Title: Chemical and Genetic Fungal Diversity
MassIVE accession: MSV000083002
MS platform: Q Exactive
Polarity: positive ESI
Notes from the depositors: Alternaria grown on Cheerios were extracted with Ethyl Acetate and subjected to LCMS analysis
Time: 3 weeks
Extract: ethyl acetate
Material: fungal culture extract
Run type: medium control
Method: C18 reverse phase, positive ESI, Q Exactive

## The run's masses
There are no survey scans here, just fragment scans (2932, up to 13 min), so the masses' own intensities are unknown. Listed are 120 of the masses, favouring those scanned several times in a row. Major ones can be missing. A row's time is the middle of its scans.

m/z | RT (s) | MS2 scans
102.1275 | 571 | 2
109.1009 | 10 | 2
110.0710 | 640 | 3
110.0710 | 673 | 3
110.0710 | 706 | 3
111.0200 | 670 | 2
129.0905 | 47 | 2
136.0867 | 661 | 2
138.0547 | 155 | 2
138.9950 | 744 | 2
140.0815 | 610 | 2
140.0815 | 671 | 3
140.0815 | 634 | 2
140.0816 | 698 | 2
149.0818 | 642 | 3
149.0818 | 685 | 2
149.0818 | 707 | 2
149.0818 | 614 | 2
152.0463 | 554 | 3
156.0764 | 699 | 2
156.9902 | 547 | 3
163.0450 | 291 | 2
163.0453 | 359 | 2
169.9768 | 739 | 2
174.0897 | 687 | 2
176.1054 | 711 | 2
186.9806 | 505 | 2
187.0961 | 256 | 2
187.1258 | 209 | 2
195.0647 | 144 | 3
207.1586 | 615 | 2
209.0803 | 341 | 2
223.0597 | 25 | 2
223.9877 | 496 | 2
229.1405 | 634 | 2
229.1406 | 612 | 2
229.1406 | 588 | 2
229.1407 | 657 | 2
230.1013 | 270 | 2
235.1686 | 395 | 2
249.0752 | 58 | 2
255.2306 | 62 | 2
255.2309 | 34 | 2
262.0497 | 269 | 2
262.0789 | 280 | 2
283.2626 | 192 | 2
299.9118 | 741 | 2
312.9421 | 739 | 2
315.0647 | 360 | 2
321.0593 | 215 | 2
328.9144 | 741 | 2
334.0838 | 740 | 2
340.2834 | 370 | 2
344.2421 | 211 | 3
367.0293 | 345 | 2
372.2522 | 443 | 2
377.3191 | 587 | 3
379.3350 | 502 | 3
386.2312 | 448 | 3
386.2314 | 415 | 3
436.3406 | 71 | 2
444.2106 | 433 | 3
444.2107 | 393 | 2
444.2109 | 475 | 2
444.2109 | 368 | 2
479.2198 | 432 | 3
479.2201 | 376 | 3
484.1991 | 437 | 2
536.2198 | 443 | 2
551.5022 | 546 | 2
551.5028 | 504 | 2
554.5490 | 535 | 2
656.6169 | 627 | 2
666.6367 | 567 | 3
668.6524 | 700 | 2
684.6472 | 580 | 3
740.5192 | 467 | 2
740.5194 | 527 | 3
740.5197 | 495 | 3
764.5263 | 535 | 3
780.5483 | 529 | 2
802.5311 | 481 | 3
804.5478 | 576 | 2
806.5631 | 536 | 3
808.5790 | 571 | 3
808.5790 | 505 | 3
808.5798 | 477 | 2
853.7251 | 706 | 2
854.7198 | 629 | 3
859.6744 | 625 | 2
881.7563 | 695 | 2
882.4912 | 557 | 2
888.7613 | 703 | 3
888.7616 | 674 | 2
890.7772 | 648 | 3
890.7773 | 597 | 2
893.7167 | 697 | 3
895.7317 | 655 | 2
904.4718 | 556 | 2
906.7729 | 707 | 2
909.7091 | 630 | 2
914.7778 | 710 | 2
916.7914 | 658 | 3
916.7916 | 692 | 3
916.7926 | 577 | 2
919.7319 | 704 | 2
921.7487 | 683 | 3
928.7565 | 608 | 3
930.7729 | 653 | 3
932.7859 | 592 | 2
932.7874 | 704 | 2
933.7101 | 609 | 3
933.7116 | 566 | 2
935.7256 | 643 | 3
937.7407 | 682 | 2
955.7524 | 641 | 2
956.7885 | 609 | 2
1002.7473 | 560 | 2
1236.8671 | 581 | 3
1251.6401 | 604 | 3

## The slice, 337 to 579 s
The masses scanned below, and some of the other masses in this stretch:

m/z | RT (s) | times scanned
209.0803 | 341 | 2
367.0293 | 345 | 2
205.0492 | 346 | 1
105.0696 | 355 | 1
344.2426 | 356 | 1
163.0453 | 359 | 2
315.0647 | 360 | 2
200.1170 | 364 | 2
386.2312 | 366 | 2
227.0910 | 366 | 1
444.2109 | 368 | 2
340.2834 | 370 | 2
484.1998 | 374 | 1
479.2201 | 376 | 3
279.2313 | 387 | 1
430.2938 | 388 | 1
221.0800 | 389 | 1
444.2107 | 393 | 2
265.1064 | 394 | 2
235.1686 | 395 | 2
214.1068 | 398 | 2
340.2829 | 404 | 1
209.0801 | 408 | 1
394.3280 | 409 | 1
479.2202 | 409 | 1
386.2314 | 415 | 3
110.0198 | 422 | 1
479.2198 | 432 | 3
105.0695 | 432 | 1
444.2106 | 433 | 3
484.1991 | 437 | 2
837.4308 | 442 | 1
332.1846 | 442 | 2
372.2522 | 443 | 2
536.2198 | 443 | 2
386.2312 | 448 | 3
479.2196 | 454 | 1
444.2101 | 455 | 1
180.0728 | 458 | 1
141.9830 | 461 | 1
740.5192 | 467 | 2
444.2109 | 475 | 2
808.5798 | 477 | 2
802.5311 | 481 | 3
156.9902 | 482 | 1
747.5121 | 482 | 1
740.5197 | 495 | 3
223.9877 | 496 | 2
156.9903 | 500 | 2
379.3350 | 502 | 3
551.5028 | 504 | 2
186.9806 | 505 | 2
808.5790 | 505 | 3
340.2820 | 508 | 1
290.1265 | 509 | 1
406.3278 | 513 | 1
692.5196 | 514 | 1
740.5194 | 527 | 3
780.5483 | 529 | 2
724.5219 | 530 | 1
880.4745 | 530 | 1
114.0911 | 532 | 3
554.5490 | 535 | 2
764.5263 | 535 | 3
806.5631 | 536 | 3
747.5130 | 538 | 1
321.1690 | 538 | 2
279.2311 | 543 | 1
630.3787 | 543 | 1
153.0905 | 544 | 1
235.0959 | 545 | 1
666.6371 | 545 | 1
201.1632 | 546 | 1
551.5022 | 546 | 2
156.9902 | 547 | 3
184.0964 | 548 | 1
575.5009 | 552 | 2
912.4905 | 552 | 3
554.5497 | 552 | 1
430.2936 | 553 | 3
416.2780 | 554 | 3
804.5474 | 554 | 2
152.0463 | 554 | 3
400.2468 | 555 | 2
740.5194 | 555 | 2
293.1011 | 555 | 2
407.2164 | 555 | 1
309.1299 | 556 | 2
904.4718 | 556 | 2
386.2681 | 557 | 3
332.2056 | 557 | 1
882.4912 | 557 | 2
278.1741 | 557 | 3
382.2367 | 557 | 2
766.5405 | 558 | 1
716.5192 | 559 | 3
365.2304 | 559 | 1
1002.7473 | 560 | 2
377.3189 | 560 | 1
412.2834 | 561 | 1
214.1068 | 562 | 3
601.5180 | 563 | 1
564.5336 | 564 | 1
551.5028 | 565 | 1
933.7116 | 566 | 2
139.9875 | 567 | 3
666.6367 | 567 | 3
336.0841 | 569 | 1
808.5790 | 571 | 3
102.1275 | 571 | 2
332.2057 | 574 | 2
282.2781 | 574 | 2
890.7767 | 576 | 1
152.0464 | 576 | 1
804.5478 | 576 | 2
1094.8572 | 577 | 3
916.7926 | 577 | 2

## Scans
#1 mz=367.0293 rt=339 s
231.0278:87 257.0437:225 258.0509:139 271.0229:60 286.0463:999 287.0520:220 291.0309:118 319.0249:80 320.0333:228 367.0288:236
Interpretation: Tentative formulas, best first: C16H15O6S2+ 0.61. The first would be C16H14O6S2 as [M+H]+. Under C16H15O6S2+: fragment formulas: 291.0309 C14H11O5S+, 231.0278 C12H7O5+.

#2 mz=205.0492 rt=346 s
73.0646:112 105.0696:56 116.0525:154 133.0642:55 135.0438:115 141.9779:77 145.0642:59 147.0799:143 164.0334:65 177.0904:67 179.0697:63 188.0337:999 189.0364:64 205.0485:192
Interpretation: Reads as calcium adduct ion (CaC5H13N2O4+).

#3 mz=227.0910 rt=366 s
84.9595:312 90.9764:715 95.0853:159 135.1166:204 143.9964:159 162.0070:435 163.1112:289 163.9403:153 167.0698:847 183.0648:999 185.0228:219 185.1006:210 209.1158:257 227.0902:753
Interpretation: Tentative composition C11H15O5+.

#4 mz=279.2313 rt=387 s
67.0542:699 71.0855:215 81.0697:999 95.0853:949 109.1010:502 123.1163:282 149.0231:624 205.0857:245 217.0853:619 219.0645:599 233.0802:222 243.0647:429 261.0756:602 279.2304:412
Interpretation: Composition C18H31O2+; not identified further.
Annotated peaks:
67.0542 C5H7+
71.0855 C5H11+
81.0697 C6H9+ (loss of C12H22O2)
95.0853 C7H11+ (loss of C11H20O2)
109.1010 C8H13+ (loss of C10H18O2)
123.1163 C9H15+ (loss of C9H16O2)
279.2304 C18H31O2+ precursor

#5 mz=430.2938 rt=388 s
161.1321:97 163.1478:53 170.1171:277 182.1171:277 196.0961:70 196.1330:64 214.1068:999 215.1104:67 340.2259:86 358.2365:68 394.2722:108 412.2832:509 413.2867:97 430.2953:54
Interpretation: C26H39NO4, [M+H]+, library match (level 2). SMILES C(=O)(c1c(O)c(C(C)CC)n(C)c1O)C1C2C(C)CC(C)CC2C=CC1C1(C)OC1C.
Annotated peaks:
161.1321 C12H17+
163.1478 C12H19+
170.1171 C9H16NO2+ (piece *c1c(O)c(C(C)CC)n(C)c1O)
182.1171 C10H16NO2+
196.0961 C10H14NO3+ (piece *C(=O)c1c(O)c(C(C)CC)n(C)c1O)
196.1330 C11H18NO2+
214.1068 C10H16NO4+
340.2259 C22H30NO2+ (loss of C4H10O2)
358.2365 C22H32NO3+ (piece *C1C=CC2CC(C)CC(C)C2C1C(=O)c1c(O)c(C(C)CC)n(C)c1O)
394.2722 C26H36NO2+ (loss of 2 H2O)
412.2832 C26H38NO3+ (loss of H2O)
430.2953 C26H40NO4+ precursor

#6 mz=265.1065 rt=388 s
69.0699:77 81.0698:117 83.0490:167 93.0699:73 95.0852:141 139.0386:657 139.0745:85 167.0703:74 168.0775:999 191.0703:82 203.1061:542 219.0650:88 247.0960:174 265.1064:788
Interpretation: Composition C14H17O5+; not identified further.
Annotated peaks:
69.0699 C5H9+ (loss of C9H8O5)
81.0698 C6H9+ (loss of C8H8O5)
83.0490 C5H7O+ (loss of C9H10O4)
93.0699 C7H9+ (loss of C7H8O5)
95.0852 C7H11+ (loss of C7H6O5)
139.0386 C7H7O3+ (loss of C7H10O2)
139.0745 C8H11O2+ (loss of C6H6O3)
167.0703 C9H11O3+ (loss of C5H6O2)
168.0775 C9H12O3+•
191.0703 C11H11O3+ (loss of C3H6O2)
203.1061 C13H15O2+ (loss of CH2O3)
219.0650 C12H11O4+ (loss of C2H6O)
247.0960 C14H15O4+ (loss of H2O)
265.1064 C14H17O5+ precursor

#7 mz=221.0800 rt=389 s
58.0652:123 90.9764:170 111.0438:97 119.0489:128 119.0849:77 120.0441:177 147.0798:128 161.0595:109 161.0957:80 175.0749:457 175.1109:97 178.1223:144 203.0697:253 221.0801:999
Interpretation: Composition C12H13O4+; not identified further.
Annotated peaks:
111.0438 C6H7O2+ (loss of C6H6O2)
119.0489 C8H7O+ (loss of C4H6O3)
119.0849 C9H11+ (loss of C3H2O4)
147.0798 C10H11O+ (loss of C2H2O3)
161.0595 C10H9O2+ (loss of C2H4O2)
175.0749 C11H11O2+ (loss of CH2O2)
203.0697 C12H11O3+ (loss of H2O)
221.0801 C12H13O4+ precursor

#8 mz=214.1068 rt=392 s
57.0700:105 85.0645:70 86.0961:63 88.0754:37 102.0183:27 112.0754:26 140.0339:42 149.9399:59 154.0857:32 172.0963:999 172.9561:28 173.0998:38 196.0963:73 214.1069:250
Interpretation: Composition C10H16NO4+; not identified further.
Annotated peaks:
57.0700 C4H9+ (loss of C6H7NO4)
85.0645 C5H9O+ (loss of C5H7NO3)
86.0961 C5H12N+ (loss of C5H4O4)
140.0339 C6H6NO3+ (loss of C4H10O)
172.0963 C8H14NO3+ (loss of C2H2O)
196.0963 C10H14NO3+ (loss of H2O)
214.1069 C10H16NO4+ precursor

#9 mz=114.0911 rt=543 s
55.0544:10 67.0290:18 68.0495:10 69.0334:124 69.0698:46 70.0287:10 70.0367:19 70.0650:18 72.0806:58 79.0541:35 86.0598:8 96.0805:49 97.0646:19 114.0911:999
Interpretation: Composition C6H12NO+; not identified further.
Annotated peaks:
55.0544 C4H7+ (loss of C2H5NO)
68.0495 C4H6N+ (loss of C2H6O)
69.0334 C4H5O+ (loss of C2H7N)
69.0698 C5H9+ (loss of CH3NO)
70.0287 C3H4NO+ (loss of C3H8)
70.0650 C4H8N+ (loss of C2H4O)
72.0806 C4H10N+ (loss of C2H2O)
79.0541 C6H7+ (loss of H2O + NH3)
86.0598 C4H8NO+ (loss of C2H4)
96.0805 C6H10N+ (loss of H2O)
97.0646 C6H9O+ (loss of NH3)
114.0911 C6H12NO+ precursor

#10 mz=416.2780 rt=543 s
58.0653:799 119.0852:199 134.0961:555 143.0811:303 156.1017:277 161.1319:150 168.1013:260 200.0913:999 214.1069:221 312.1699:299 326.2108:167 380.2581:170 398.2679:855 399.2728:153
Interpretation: C25H38NO4+; most likely C25H37NO4 as [M+H]+. No structure assigned.
Annotated peaks:
58.0653 C3H8N+
119.0852 C9H11+
134.0961 C9H12N+
156.1017 C8H14NO2+
161.1319 C12H17+
168.1013 C9H14NO2+
200.0913 C9H14NO4+
214.1069 C10H16NO4+
326.2108 C21H28NO2+ (loss of C4H10O2)
380.2581 C25H34NO2+ (loss of 2 H2O)
398.2679 C25H36NO3+ (loss of H2O)
Candidates for C25H37NO4 [M+H]+, with the chance of each:
CC1CC(C)C2C(C=CC(C3(C)OC3C)C2C(=O)C2=C(O)C(C(C)C)N(C)C2=O)C1 0.27
something else 0.73

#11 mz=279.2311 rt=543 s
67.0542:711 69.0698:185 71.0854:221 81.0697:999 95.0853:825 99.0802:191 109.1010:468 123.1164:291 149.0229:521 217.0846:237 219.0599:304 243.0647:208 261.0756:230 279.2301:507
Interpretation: Composition C18H31O2+; not identified further. Possibly formed in the source.
Annotated peaks:
67.0542 C5H7+
69.0698 C5H9+
71.0854 C5H11+
81.0697 C6H9+ (loss of C12H22O2)
95.0853 C7H11+ (loss of C11H20O2)
99.0802 C6H11O+ (loss of C12H20O)
109.1010 C8H13+ (loss of C10H18O2)
123.1164 C9H15+ (loss of C9H16O2)
279.2301 C18H31O2+ precursor

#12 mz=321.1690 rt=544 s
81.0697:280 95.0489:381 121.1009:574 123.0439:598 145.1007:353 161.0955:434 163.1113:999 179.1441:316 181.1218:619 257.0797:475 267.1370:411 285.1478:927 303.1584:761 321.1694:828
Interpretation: C18H25O5+; most likely C18H24O5 as [M+H]+. No structure assigned.
Annotated peaks:
81.0697 C6H9+
95.0489 C6H7O+
121.1009 C9H13+
123.0439 C7H7O2+ (loss of C11H18O3)
145.1007 C11H13+ (loss of C7H12O5)
161.0955 C11H13O+ (loss of C7H12O4)
163.1113 C11H15O+ (loss of C7H10O4)
181.1218 C11H17O2+ (loss of C7H8O3)
267.1370 C18H19O2+ (loss of 3 H2O)
285.1478 C18H21O3+ (loss of 2 H2O)
303.1584 C18H23O4+ (loss of H2O)
321.1694 C18H25O5+ precursor
Candidates for C18H24O5 [M+H]+, with the chance of each:
CC12CCC3C(CCC4(O)C(O)C(=O)C=CC34O)C1CCC2=O 0.04
Tricycloalternarene L, CC(CCC(=O)O)C1=CCC2(C)OC3=C(CC12)C(=O)CCC3O 0.03
Tricycloalternarene a, CC(CCC(=O)O)C1=CCC2(C)OC3=C(CC12)C(=O)C(O)CC3 0.03
something else 0.90

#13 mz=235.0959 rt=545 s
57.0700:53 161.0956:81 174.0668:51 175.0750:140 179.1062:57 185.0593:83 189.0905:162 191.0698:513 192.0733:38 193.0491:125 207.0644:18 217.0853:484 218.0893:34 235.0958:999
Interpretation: C13H15O4+; most likely C13H14O4 as [M+H]+. No structure assigned.
Annotated peaks:
57.0700 C4H9+ (loss of C9H6O4)
161.0956 C11H13O+ (loss of C2H2O3)
175.0750 C11H11O2+ (loss of C2H4O2)
179.1062 C11H15O2+ (loss of C2O2)
185.0593 C12H9O2+
189.0905 C12H13O2+ (loss of CH2O2)
191.0698 C11H11O3+ (loss of C2H4O)
193.0491 C10H9O4+ (loss of C3H6)
217.0853 C13H13O3+ (loss of H2O)
235.0958 C13H15O4+ precursor

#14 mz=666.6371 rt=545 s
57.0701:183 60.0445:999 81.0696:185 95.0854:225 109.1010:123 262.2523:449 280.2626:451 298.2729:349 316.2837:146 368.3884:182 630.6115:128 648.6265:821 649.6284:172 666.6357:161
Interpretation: C42H84NO4+; most likely C42H83NO4 as [M+H]+. No structure assigned. Class: Sphingolipids.
Annotated peaks:
57.0701 C4H9+
60.0445 C2H6NO+
81.0696 C6H9+
95.0854 C7H11+
109.1010 C8H13+
262.2523 C18H32N+
280.2626 C18H34NO+
298.2729 C18H36NO2+
316.2837 C18H38NO3+
368.3884 C24H50NO+
648.6265 C42H82NO3+ (loss of H2O)
666.6357 C42H84NO4+ precursor

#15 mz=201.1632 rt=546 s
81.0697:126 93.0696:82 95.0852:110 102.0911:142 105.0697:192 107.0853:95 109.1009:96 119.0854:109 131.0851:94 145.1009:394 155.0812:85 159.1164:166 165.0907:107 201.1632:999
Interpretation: Composition C15H21+; not identified further.
Annotated peaks:
81.0697 C6H9+ (loss of C9H12)
93.0696 C7H9+ (loss of C8H12)
95.0852 C7H11+ (loss of C8H10)
105.0697 C8H9+ (loss of C7H12)
107.0853 C8H11+ (loss of C7H10)
109.1009 C8H13+ (loss of C7H8)
119.0854 C9H11+ (loss of C6H10)
131.0851 C10H11+ (loss of C5H10)
145.1009 C11H13+ (loss of C4H8)
159.1164 C12H15+ (loss of C3H6)
201.1632 C15H21+ precursor

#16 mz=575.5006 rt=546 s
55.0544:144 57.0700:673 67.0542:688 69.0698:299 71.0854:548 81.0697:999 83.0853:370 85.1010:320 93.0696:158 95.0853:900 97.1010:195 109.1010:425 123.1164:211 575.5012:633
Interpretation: Composition C37H67O4+; not identified further. Class: Glycerolipids.
Annotated peaks:
55.0544 C4H7+
57.0700 C4H9+
67.0542 C5H7+
69.0698 C5H9+
71.0854 C5H11+
81.0697 C6H9+
83.0853 C6H11+
85.1010 C6H13+
93.0696 C7H9+
95.0853 C7H11+
97.1010 C7H13+
109.1010 C8H13+
123.1164 C9H15+
575.5012 C37H67O4+ precursor

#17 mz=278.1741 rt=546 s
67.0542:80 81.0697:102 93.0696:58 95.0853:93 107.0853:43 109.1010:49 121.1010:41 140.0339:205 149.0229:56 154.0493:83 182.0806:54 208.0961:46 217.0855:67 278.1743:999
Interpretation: C16H24NO3+; most likely C16H23NO3 as [M+H]+. No structure assigned.
Annotated peaks:
67.0542 C5H7+
81.0697 C6H9+ (loss of C10H15NO3)
93.0696 C7H9+ (loss of C9H15NO3)
95.0853 C7H11+ (loss of C9H13NO3)
107.0853 C8H11+ (loss of C8H13NO3)
109.1010 C8H13+ (loss of C8H11NO3)
121.1010 C9H13+ (loss of C7H11NO3)
140.0339 C6H6NO3+ (loss of C10H18)
149.0229 C8H5O3+ (loss of C8H19N)
154.0493 C7H8NO3+ (loss of C9H16)
182.0806 C9H12NO3+ (loss of C7H12)
208.0961 C11H14NO3+ (loss of C5H10)
278.1743 C16H24NO3+ precursor
Candidates for C16H23NO3 [M+H]+, with the chance of each:
Cordypyridone B, C=CC1(C)CC(C)CC(C)C1c1c(O)ccn(O)c1=O 0.18
CC1CC(C)C2c3c(ccn(O)c3=O)OC(C)C2(C)C1 0.08
Asperpyridone A, COn1ccc2c(c1=O)C1C(C)CC(C)CC1C(C)O2 0.04
Hypocrellutin A, CC1CC(C)C2c3c(ccn(O)c3=O)OC(C)(C1)C2C 0.04
Methyl pyridoxatin, C=CC1CC(C)CC(C)C1c1c(O)ccn(OC)c1=O 0.03
something else 0.63

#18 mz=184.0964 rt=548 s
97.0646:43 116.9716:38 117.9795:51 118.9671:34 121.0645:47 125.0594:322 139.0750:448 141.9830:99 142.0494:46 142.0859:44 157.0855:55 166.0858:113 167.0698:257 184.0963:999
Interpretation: Composition C9H14NO3+; not identified further.
Annotated peaks:
97.0646 C6H9O+ (loss of C3H5NO2)
121.0645 C8H9O+ (loss of CH5NO2)
125.0594 C7H9O2+ (loss of C2H5NO)
139.0750 C8H11O2+ (loss of CH3NO)
142.0494 C6H8NO3+ (loss of C3H6)
142.0859 C7H12NO2+ (loss of C2H2O)
157.0855 C8H13O3+ (loss of HCN)
166.0858 C9H12NO2+ (loss of H2O)
167.0698 C9H11O3+ (loss of NH3)
184.0963 C9H14NO3+ precursor
Candidates for C9H13NO3 [M+H]+, with the chance of each:
3-Aipta, CC(=O)C1=C(O)C(C(C)C)NC1=O 0.10
something else 0.90

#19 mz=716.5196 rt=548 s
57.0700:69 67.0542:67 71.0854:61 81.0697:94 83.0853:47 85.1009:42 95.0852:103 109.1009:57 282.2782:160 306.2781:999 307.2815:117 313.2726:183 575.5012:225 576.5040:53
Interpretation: Lipid PE 34:2 (C39H74NO8P, [M+H]+); chains and positions are not fixed.
Annotated peaks:
57.0700 C4H9+
67.0542 C5H7+
71.0854 C5H11+
81.0697 C6H9+
83.0853 C6H11+
85.1009 C6H13+
95.0852 C7H11+
109.1009 C8H13+
282.2782 C18H36NO+
306.2781 C20H36NO+
313.2726 C19H37O3+
575.5012 C37H67O4+ (loss of C2H8NO4P)

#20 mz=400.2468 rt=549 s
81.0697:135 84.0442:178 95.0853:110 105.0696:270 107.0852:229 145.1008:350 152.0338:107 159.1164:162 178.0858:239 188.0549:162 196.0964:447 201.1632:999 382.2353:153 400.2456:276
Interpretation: Formula C24H33NO4, ion [M+H]+. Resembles Altersetin (CC=CC=CC1C=CC2CC(C)CCC2C1(C)C(O)=C1C(=O)C(C(C)O)N=C1O) but not peak for peak; possibly an isomer. The isomer CC=CC=CC1C=CC2CC(C)CCC2C1(C)C(=O)c1c(O)[nH]c(C(C)O)c1O fits about as well. (Organoheterocyclic compounds > Pyrrolines).
Annotated peaks:
81.0697 C6H9+
84.0442 C4H6NO+
95.0853 C7H11+
105.0696 C8H9+
107.0852 C8H11+
145.1008 C11H13+
152.0338 C7H6NO3+
159.1164 C12H15+
178.0858 C10H12NO2+
196.0964 C10H14NO3+
201.1632 C15H21+ (loss of C9H13NO4)
382.2353 C24H32NO3+ (loss of H2O)
400.2456 C24H34NO4+ precursor

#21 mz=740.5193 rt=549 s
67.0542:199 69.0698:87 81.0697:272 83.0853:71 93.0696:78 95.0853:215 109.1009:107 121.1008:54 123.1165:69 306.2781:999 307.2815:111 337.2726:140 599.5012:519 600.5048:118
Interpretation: PE 36:4, C41H74NO8P, [M+H]+; phosphatidylethanolamine by its class-specific fragments.
Annotated peaks:
67.0542 C5H7+
69.0698 C5H9+
81.0697 C6H9+
83.0853 C6H11+
93.0696 C7H9+
95.0853 C7H11+
109.1009 C8H13+
121.1008 C9H13+
123.1165 C9H15+
306.2781 C20H36NO+
337.2726 C21H37O3+
599.5012 C39H67O4+ (loss of C2H8NO4P)

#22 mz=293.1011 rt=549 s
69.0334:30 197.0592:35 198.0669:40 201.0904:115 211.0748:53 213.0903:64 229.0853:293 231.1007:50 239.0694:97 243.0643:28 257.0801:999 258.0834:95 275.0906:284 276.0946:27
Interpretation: Altenuene, C15H16O6, [M+H]+, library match (level 2). SMILES COc1cc(O)c2c(c1)C1=CC(O)C(O)CC1(C)OC2=O. Class: Benzopyrans.
Annotated peaks:
69.0334 C4H5O+
197.0592 C13H9O2+
201.0904 C13H13O2+ (loss of C2H4O4)
211.0748 C14H11O2+
213.0903 C14H13O2+ (loss of CH4O4)
229.0853 C14H13O3+ (loss of CH2O2 + H2O)
231.1007 C14H15O3+ (loss of CH2O3)
239.0694 C15H11O3+ (loss of 3 H2O)
257.0801 C15H13O4+ (loss of 2 H2O)
275.0906 C15H15O5+ (loss of H2O)

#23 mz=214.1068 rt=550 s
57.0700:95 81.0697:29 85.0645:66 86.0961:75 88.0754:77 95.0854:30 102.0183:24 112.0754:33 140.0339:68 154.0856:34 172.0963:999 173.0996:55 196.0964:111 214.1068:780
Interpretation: Composition C10H16NO4+; not identified further. Possibly formed in the source.
Annotated peaks:
57.0700 C4H9+ (loss of C6H7NO4)
85.0645 C5H9O+ (loss of C5H7NO3)
86.0961 C5H12N+ (loss of C5H4O4)
88.0754 C4H10NO+ (loss of C6H6O3)
140.0339 C6H6NO3+ (loss of C4H10O)
172.0963 C8H14NO3+ (loss of C2H2O)
196.0964 C10H14NO3+ (loss of H2O)
214.1068 C10H16NO4+ precursor

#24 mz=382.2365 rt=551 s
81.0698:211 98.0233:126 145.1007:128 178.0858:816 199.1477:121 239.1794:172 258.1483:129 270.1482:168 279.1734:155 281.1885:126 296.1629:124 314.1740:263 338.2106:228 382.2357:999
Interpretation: Composition C24H32NO3+; not identified further.
Annotated peaks:
81.0698 C6H9+
98.0233 C4H4NO2+
145.1007 C11H13+
178.0858 C10H12NO2+
199.1477 C15H19+ (loss of C9H13NO3)
239.1794 C18H23+ (loss of C6H9NO3)
258.1483 C16H20NO2+ (loss of C8H12O)
270.1482 C17H20NO2+ (loss of C7H12O)
279.1734 C20H23O+ (loss of C4H9NO2)
281.1885 C20H25O+ (loss of C4H7NO2)
296.1629 C19H22NO2+ (loss of C5H10O)
314.1740 C19H24NO3+ (loss of C5H8)
338.2106 C22H28NO2+ (loss of C2H4O)
382.2357 C24H32NO3+ precursor

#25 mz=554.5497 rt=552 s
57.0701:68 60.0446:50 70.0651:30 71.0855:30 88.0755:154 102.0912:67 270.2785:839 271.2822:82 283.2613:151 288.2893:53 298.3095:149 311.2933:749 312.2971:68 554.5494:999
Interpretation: Composition C35H72NO3+; not identified further.
Annotated peaks:
57.0701 C4H9+
270.2785 C17H36NO+
283.2613 C18H35O2+
288.2893 C17H38NO2+
298.3095 C19H40NO+
311.2933 C20H39O2+
554.5494 C35H72NO3+ precursor

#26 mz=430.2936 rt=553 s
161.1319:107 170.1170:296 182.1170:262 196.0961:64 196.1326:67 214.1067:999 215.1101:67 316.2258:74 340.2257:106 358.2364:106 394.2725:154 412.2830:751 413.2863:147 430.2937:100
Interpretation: Level 2: C26H39NO4 | [M+H]+ | CCC(C)c1c(O)c(C(=O)C2C3C(C)CC(C)CC3C=CC2C2(C)OC2C)c(O)n1C.
Annotated peaks:
161.1319 C12H17+
170.1170 C9H16NO2+ (piece *c1c(O)c(C(C)CC)n(C)c1O)
182.1170 C10H16NO2+
196.0961 C10H14NO3+ (piece *C(=O)c1c(O)c(C(C)CC)n(C)c1O)
196.1326 C11H18NO2+
214.1067 C10H16NO4+
316.2258 C20H30NO2+ (loss of C6H10O2)
340.2257 C22H30NO2+ (loss of C4H10O2)
358.2364 C22H32NO3+ (piece *C1C=CC2CC(C)CC(C)C2C1C(=O)c1c(O)c(C(C)CC)n(C)c1O)
394.2725 C26H36NO2+ (loss of 2 H2O)
412.2830 C26H38NO3+ (loss of H2O)
430.2937 C26H40NO4+ precursor

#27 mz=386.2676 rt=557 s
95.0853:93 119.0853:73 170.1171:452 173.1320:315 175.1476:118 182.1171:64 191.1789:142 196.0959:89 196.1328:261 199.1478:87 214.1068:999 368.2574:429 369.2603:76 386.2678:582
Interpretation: C24H36NO3+; most likely C24H35NO3 as [M+H]+. No structure assigned.
Annotated peaks:
95.0853 C7H11+
119.0853 C9H11+
170.1171 C9H16NO2+
173.1320 C13H17+
175.1476 C13H19+
182.1171 C10H16NO2+
191.1789 C14H23+ (loss of C10H13NO3)
196.0959 C10H14NO3+ (loss of C14H22)
196.1328 C11H18NO2+ (loss of C13H18O)
199.1478 C15H19+ (loss of C9H17NO3)
368.2574 C24H34NO2+ (loss of H2O)
386.2678 C24H36NO3+ precursor

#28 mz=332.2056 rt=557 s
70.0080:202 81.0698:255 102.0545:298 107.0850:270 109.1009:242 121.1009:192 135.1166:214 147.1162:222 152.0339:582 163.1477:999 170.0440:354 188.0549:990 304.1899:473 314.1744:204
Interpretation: Tentative composition C16H30NO6+. This scan alone may not settle the call.
Annotated peaks:
81.0698 C6H9+
107.0850 C8H11+
109.1009 C8H13+
121.1009 C9H13+
135.1166 C10H15+ (loss of C6H15NO6)
147.1162 C11H15+
152.0339 C7H6NO3+
163.1477 C12H19+ (loss of C4H11NO6)
170.0440 C7H8NO4+
188.0549 C7H10NO5+ (loss of C9H20O)

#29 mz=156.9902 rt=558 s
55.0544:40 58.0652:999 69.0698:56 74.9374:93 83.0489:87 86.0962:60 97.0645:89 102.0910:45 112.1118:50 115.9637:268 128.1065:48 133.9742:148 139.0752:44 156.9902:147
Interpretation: Unknown.

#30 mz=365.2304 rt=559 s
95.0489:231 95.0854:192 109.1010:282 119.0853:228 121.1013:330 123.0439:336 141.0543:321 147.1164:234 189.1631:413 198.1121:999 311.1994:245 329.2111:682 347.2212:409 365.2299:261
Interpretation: C21H33O5+; most likely C21H32O5 as [M+H]+. No structure assigned.
Annotated peaks:
95.0489 C6H7O+
95.0854 C7H11+
109.1010 C8H13+
119.0853 C9H11+
121.1013 C9H13+
123.0439 C7H7O2+
141.0543 C7H9O3+
147.1164 C11H15+
189.1631 C14H21+ (loss of C7H12O5)
311.1994 C21H27O2+ (loss of 3 H2O)
329.2111 C21H29O3+ (loss of 2 H2O)
347.2212 C21H31O4+ (loss of H2O)
365.2299 C21H33O5+ precursor

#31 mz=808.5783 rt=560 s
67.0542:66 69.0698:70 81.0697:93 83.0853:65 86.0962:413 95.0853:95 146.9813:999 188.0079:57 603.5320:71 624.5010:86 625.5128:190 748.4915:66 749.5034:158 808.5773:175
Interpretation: C44H84NNaO8P+; most likely C44H84NO8P as [M+Na]+. No structure assigned. Class: Glycerophospholipids.
Annotated peaks:
67.0542 C5H7+
69.0698 C5H9+
81.0697 C6H9+
83.0853 C6H11+
86.0962 C5H12N+
95.0853 C7H11+
146.9813 C2H5NaO4P+
188.0079 C4H8NNaO4P+
808.5773 C44H84NNaO8P+ precursor

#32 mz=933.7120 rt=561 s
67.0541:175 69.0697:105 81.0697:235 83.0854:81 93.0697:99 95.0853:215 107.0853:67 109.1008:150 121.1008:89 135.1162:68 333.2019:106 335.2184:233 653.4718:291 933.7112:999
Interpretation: Tentative composition C57H98NaO8+.
Annotated peaks:
67.0541 C5H7+
69.0697 C5H9+
81.0697 C6H9+
83.0854 C6H11+
93.0697 C7H9+
95.0853 C7H11+
107.0853 C8H11+
109.1008 C8H13+
121.1008 C9H13+
135.1162 C10H15+
333.2019 C18H30NaO4+
335.2184 C18H32NaO4+
653.4718 C39H66NaO6+
933.7112 C57H98NaO8+ precursor

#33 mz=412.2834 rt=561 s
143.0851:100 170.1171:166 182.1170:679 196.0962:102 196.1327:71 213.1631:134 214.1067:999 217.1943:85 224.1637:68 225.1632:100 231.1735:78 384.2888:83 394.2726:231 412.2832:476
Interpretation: Composition C26H38NO3+; not identified further. Class: Prenol lipids.
Annotated peaks:
143.0851 C11H11+
170.1171 C9H16NO2+
182.1170 C10H16NO2+
196.0962 C10H14NO3+
196.1327 C11H18NO2+
213.1631 C16H21+ (loss of C10H17NO3)
217.1943 C16H25+ (loss of C10H13NO3)
224.1637 C13H22NO2+ (loss of C13H16O)
225.1632 C17H21+ (loss of C9H17NO3)
231.1735 C16H23O+ (loss of C10H15NO2)
384.2888 C25H38NO2+ (loss of CO)
394.2726 C26H36NO2+ (loss of H2O)
412.2832 C26H38NO3+ precursor

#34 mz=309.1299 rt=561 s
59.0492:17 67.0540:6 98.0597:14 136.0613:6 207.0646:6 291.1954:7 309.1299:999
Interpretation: C14H22NaO6+; most likely C14H22O6 as [M+Na]+. No structure assigned. This scan alone may not settle the call.
Annotated peaks:
59.0492 C3H7O+
67.0540 C5H7+
207.0646 C11H11O4+
309.1299 C14H22NaO6+ precursor

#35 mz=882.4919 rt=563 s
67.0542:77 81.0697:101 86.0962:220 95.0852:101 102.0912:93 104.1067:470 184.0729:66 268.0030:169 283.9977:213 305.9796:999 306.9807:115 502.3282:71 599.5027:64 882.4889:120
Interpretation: Low-mass fragments fit 104.1067 C5H14NO+, 102.0912 C5H12NO+, 95.0852 C7H11+, 86.0962 C5H12N+, 81.0697 C6H9+, 67.0542 C5H7+.

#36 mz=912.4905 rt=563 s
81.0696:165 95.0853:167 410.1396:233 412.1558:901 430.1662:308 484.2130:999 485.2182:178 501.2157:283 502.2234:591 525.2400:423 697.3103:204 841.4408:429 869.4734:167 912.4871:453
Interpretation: Low-mass fragments fit 95.0853 C7H11+, 81.0696 C6H9+.

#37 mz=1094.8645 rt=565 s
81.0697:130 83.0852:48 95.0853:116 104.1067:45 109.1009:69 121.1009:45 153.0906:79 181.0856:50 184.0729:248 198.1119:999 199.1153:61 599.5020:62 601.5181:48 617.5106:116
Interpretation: Low-mass fragments fit 109.1009 C8H13+, 95.0853 C7H11+, 81.0697 C6H9+.

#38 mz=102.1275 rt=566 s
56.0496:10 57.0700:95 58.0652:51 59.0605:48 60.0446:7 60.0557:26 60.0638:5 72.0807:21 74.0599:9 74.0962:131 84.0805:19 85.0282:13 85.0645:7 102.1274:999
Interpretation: [M+H]+ of C6H15N; best candidate, uncertain: Triethylamine, CCN(CC)CC. Class: Organonitrogen compounds.
Annotated peaks:
57.0700 C4H9+ (loss of C2H7N)
58.0652 C3H8N+ (loss of C3H8)
72.0807 C4H10N+ (loss of C2H6)
74.0962 C4H12N+ (loss of C2H4)
102.1274 C6H16N+ precursor
Candidates for C6H15N [M+H]+, with the chance of each:
Triethylamine, CCN(CC)CC 0.61
N,N-dimethylbutylamine, CCCCN(C)C 0.04
hexylamine, CCCCCCN 0.03
something else 0.32

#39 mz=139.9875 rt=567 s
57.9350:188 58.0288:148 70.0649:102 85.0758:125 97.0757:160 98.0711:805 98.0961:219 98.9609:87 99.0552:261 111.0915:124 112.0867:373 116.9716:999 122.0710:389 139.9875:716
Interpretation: Unassigned.

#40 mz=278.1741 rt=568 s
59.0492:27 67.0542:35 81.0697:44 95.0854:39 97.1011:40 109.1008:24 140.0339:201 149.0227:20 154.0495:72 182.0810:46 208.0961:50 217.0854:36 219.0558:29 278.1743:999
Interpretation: C16H24NO3+; most likely C16H23NO3 as [M+H]+. No structure assigned.
Annotated peaks:
59.0492 C3H7O+
67.0542 C5H7+
81.0697 C6H9+ (loss of C10H15NO3)
95.0854 C7H11+ (loss of C9H13NO3)
97.1011 C7H13+ (loss of C9H11NO3)
109.1008 C8H13+ (loss of C8H11NO3)
140.0339 C6H6NO3+ (loss of C10H18)
149.0227 C8H5O3+ (loss of C8H19N)
154.0495 C7H8NO3+ (loss of C9H16)
182.0810 C9H12NO3+ (loss of C7H12)
208.0961 C11H14NO3+ (loss of C5H10)
278.1743 C16H24NO3+ precursor
Candidates for C16H23NO3 [M+H]+, with the chance of each:
Cordypyridone B, C=CC1(C)CC(C)CC(C)C1c1c(O)ccn(O)c1=O 0.33
CC1CC(C)C2c3c(ccn(O)c3=O)OC(C)C2(C)C1 0.16
C=CCC1CC(C)CC(C)C1c1c(O)ccn(O)c1=O 0.12
Hypocrellutin A, CC1CC(C)C2c3c(ccn(O)c3=O)OC(C)(C1)C2C 0.10
something else 0.29

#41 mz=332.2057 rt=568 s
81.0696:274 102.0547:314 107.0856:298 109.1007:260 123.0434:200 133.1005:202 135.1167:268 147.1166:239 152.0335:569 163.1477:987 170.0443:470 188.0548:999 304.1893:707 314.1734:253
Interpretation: Tentative composition C16H30NO6+. This scan alone may not settle the call.
Annotated peaks:
81.0696 C6H9+
102.0547 C4H8NO2+
107.0856 C8H11+
109.1007 C8H13+
123.0434 C7H7O2+
133.1005 C10H13+
135.1167 C10H15+ (loss of C6H15NO6)
147.1166 C11H15+
152.0335 C7H6NO3+
163.1477 C12H19+ (loss of C4H11NO6)
170.0443 C7H8NO4+
188.0548 C7H10NO5+ (loss of C9H20O)

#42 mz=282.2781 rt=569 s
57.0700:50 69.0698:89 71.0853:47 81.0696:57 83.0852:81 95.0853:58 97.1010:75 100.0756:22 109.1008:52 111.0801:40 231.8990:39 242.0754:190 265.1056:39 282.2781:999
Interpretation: Composition C18H36NO+; not identified further. Class: Fatty Acyls.
Annotated peaks:
57.0700 C4H9+
69.0698 C5H9+
71.0853 C5H11+
81.0696 C6H9+
83.0852 C6H11+ (loss of C12H25NO)
95.0853 C7H11+ (loss of C11H25NO)
97.1010 C7H13+ (loss of C11H23NO)
100.0756 C5H10NO+ (loss of C13H26)
109.1008 C8H13+ (loss of C10H23NO)
111.0801 C7H11O+ (loss of C11H25N)
282.2781 C18H36NO+ precursor

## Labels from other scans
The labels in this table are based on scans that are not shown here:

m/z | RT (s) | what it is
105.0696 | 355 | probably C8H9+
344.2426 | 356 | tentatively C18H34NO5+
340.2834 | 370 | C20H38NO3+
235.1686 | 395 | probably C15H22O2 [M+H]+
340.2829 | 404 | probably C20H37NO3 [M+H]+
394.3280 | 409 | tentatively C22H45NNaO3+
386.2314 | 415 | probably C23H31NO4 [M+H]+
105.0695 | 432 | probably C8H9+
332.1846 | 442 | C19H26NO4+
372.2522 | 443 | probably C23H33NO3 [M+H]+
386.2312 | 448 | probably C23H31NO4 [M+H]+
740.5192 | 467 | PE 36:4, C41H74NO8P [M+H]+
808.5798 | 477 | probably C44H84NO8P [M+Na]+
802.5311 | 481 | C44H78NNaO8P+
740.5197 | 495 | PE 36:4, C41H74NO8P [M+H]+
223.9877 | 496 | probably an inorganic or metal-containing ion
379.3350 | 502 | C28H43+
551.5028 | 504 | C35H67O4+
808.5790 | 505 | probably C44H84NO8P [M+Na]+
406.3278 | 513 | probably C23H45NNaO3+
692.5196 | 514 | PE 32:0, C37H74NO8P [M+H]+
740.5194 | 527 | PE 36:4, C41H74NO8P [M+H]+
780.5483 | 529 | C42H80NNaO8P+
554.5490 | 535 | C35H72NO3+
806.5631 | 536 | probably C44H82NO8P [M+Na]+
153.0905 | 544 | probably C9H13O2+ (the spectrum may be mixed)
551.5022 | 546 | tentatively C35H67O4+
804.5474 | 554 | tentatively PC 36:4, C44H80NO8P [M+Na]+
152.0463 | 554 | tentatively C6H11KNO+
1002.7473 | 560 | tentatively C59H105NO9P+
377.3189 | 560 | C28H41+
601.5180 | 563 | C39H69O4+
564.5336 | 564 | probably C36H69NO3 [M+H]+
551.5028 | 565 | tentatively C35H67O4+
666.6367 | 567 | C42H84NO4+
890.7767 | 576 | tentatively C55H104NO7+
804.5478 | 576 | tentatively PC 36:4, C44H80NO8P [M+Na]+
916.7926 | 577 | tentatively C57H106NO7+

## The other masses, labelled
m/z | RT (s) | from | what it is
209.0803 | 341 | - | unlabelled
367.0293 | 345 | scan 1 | unlabelled
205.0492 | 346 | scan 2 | probably a calcium adduct ion
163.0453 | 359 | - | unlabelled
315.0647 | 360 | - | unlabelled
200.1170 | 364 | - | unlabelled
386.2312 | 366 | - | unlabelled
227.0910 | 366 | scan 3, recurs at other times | tentatively C11H15O5+ (perhaps background, or a peak's tail)
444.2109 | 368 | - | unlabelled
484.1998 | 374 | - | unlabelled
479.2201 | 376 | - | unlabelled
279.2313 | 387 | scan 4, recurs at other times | C18H31O2+ (perhaps background, or a peak's tail)
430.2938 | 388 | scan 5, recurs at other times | putatively CCC(C)c1c(O)c(C(=O)C2C3C(C)CC(C)CC3C=CC2C2(C)OC2C)c(O)n1C, C26H39NO4 [M+H]+ (perhaps background, or a peak's tail)
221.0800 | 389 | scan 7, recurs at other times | C12H13O4+ (perhaps background, or a peak's tail)
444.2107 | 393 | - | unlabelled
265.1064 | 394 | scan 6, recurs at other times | C14H17O5+ (perhaps background, or a peak's tail)
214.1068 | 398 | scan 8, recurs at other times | C10H16NO4+ (perhaps background, or a peak's tail)
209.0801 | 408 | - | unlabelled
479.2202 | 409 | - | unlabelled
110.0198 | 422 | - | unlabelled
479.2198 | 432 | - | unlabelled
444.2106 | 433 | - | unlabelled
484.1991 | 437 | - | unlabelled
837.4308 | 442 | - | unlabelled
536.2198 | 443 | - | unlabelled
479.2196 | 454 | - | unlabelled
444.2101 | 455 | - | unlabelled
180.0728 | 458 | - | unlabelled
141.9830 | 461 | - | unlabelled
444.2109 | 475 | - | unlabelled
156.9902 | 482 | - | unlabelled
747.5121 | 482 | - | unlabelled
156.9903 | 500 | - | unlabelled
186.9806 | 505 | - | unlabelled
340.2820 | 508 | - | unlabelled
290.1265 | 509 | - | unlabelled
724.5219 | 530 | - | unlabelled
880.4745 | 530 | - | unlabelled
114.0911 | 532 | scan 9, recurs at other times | C6H12NO+ (perhaps background, or a peak's tail)
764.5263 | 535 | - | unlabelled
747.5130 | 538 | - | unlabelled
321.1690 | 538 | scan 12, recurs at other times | probably C18H24O5 [M+H]+ (perhaps background, or a peak's tail)
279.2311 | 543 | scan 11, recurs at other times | C18H31O2+ (perhaps background, or a peak's tail)
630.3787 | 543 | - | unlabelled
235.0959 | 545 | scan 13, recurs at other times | probably C13H14O4 [M+H]+ (perhaps background, or a peak's tail)
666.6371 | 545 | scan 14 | probably C42H83NO4 [M+H]+
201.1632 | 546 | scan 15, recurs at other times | C15H21+ (perhaps background, or a peak's tail)
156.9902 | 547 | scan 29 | unlabelled
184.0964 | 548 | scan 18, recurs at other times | C9H14NO3+ (perhaps background, or a peak's tail)
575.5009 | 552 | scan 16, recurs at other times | C37H67O4+ (perhaps background, or a peak's tail)
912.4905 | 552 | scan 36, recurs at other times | unlabelled (perhaps background, or a peak's tail)
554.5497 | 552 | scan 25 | C35H72NO3+
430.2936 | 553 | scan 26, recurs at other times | putatively CCC(C)c1c(O)c(C(=O)C2C3C(C)CC(C)CC3C=CC2C2(C)OC2C)c(O)n1C, C26H39NO4 [M+H]+ (perhaps background, or a peak's tail)
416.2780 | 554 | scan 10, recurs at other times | probably C25H37NO4 [M+H]+ (perhaps background, or a peak's tail)
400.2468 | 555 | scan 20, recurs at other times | tentatively Altersetin or an isomer, C24H33NO4 [M+H]+ (perhaps background, or a peak's tail)
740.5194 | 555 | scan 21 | PE 36:4, C41H74NO8P [M+H]+
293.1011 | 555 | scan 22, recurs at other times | putatively Altenuene, C15H16O6 [M+H]+ (perhaps background, or a peak's tail)
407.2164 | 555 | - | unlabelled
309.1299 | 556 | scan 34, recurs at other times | probably C14H22O6 [M+Na]+ (perhaps background, or a peak's tail)
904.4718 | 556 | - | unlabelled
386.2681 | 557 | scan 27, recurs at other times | probably C24H35NO3 [M+H]+ (perhaps background, or a peak's tail)
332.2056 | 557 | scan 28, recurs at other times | tentatively C16H30NO6+ (perhaps background, or a peak's tail)
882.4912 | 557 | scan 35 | unlabelled
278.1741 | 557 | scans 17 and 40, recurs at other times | probably C16H23NO3 [M+H]+ (perhaps background, or a peak's tail)
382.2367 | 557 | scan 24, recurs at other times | C24H32NO3+ (perhaps background, or a peak's tail)
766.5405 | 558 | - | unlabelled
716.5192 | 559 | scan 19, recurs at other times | PE 34:2, C39H74NO8P [M+H]+ (perhaps background, or a peak's tail)
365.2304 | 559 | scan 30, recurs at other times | probably C21H32O5 [M+H]+ (perhaps background, or a peak's tail)
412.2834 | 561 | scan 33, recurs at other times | C26H38NO3+ (perhaps background, or a peak's tail)
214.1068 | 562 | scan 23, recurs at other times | C10H16NO4+ (perhaps background, or a peak's tail)
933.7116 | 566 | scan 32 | tentatively C57H98NaO8+
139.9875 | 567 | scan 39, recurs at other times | unlabelled (perhaps background, or a peak's tail)
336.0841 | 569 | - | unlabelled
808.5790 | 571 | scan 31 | probably C44H84NO8P [M+Na]+
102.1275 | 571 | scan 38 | tentatively Triethylamine, C6H15N [M+H]+, usually a lab contaminant
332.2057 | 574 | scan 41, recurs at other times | tentatively C16H30NO6+ (perhaps background, or a peak's tail)
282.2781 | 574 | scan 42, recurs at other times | C18H36NO+ (perhaps background, or a peak's tail)
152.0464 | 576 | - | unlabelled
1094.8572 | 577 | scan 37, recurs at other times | unlabelled (perhaps background, or a peak's tail)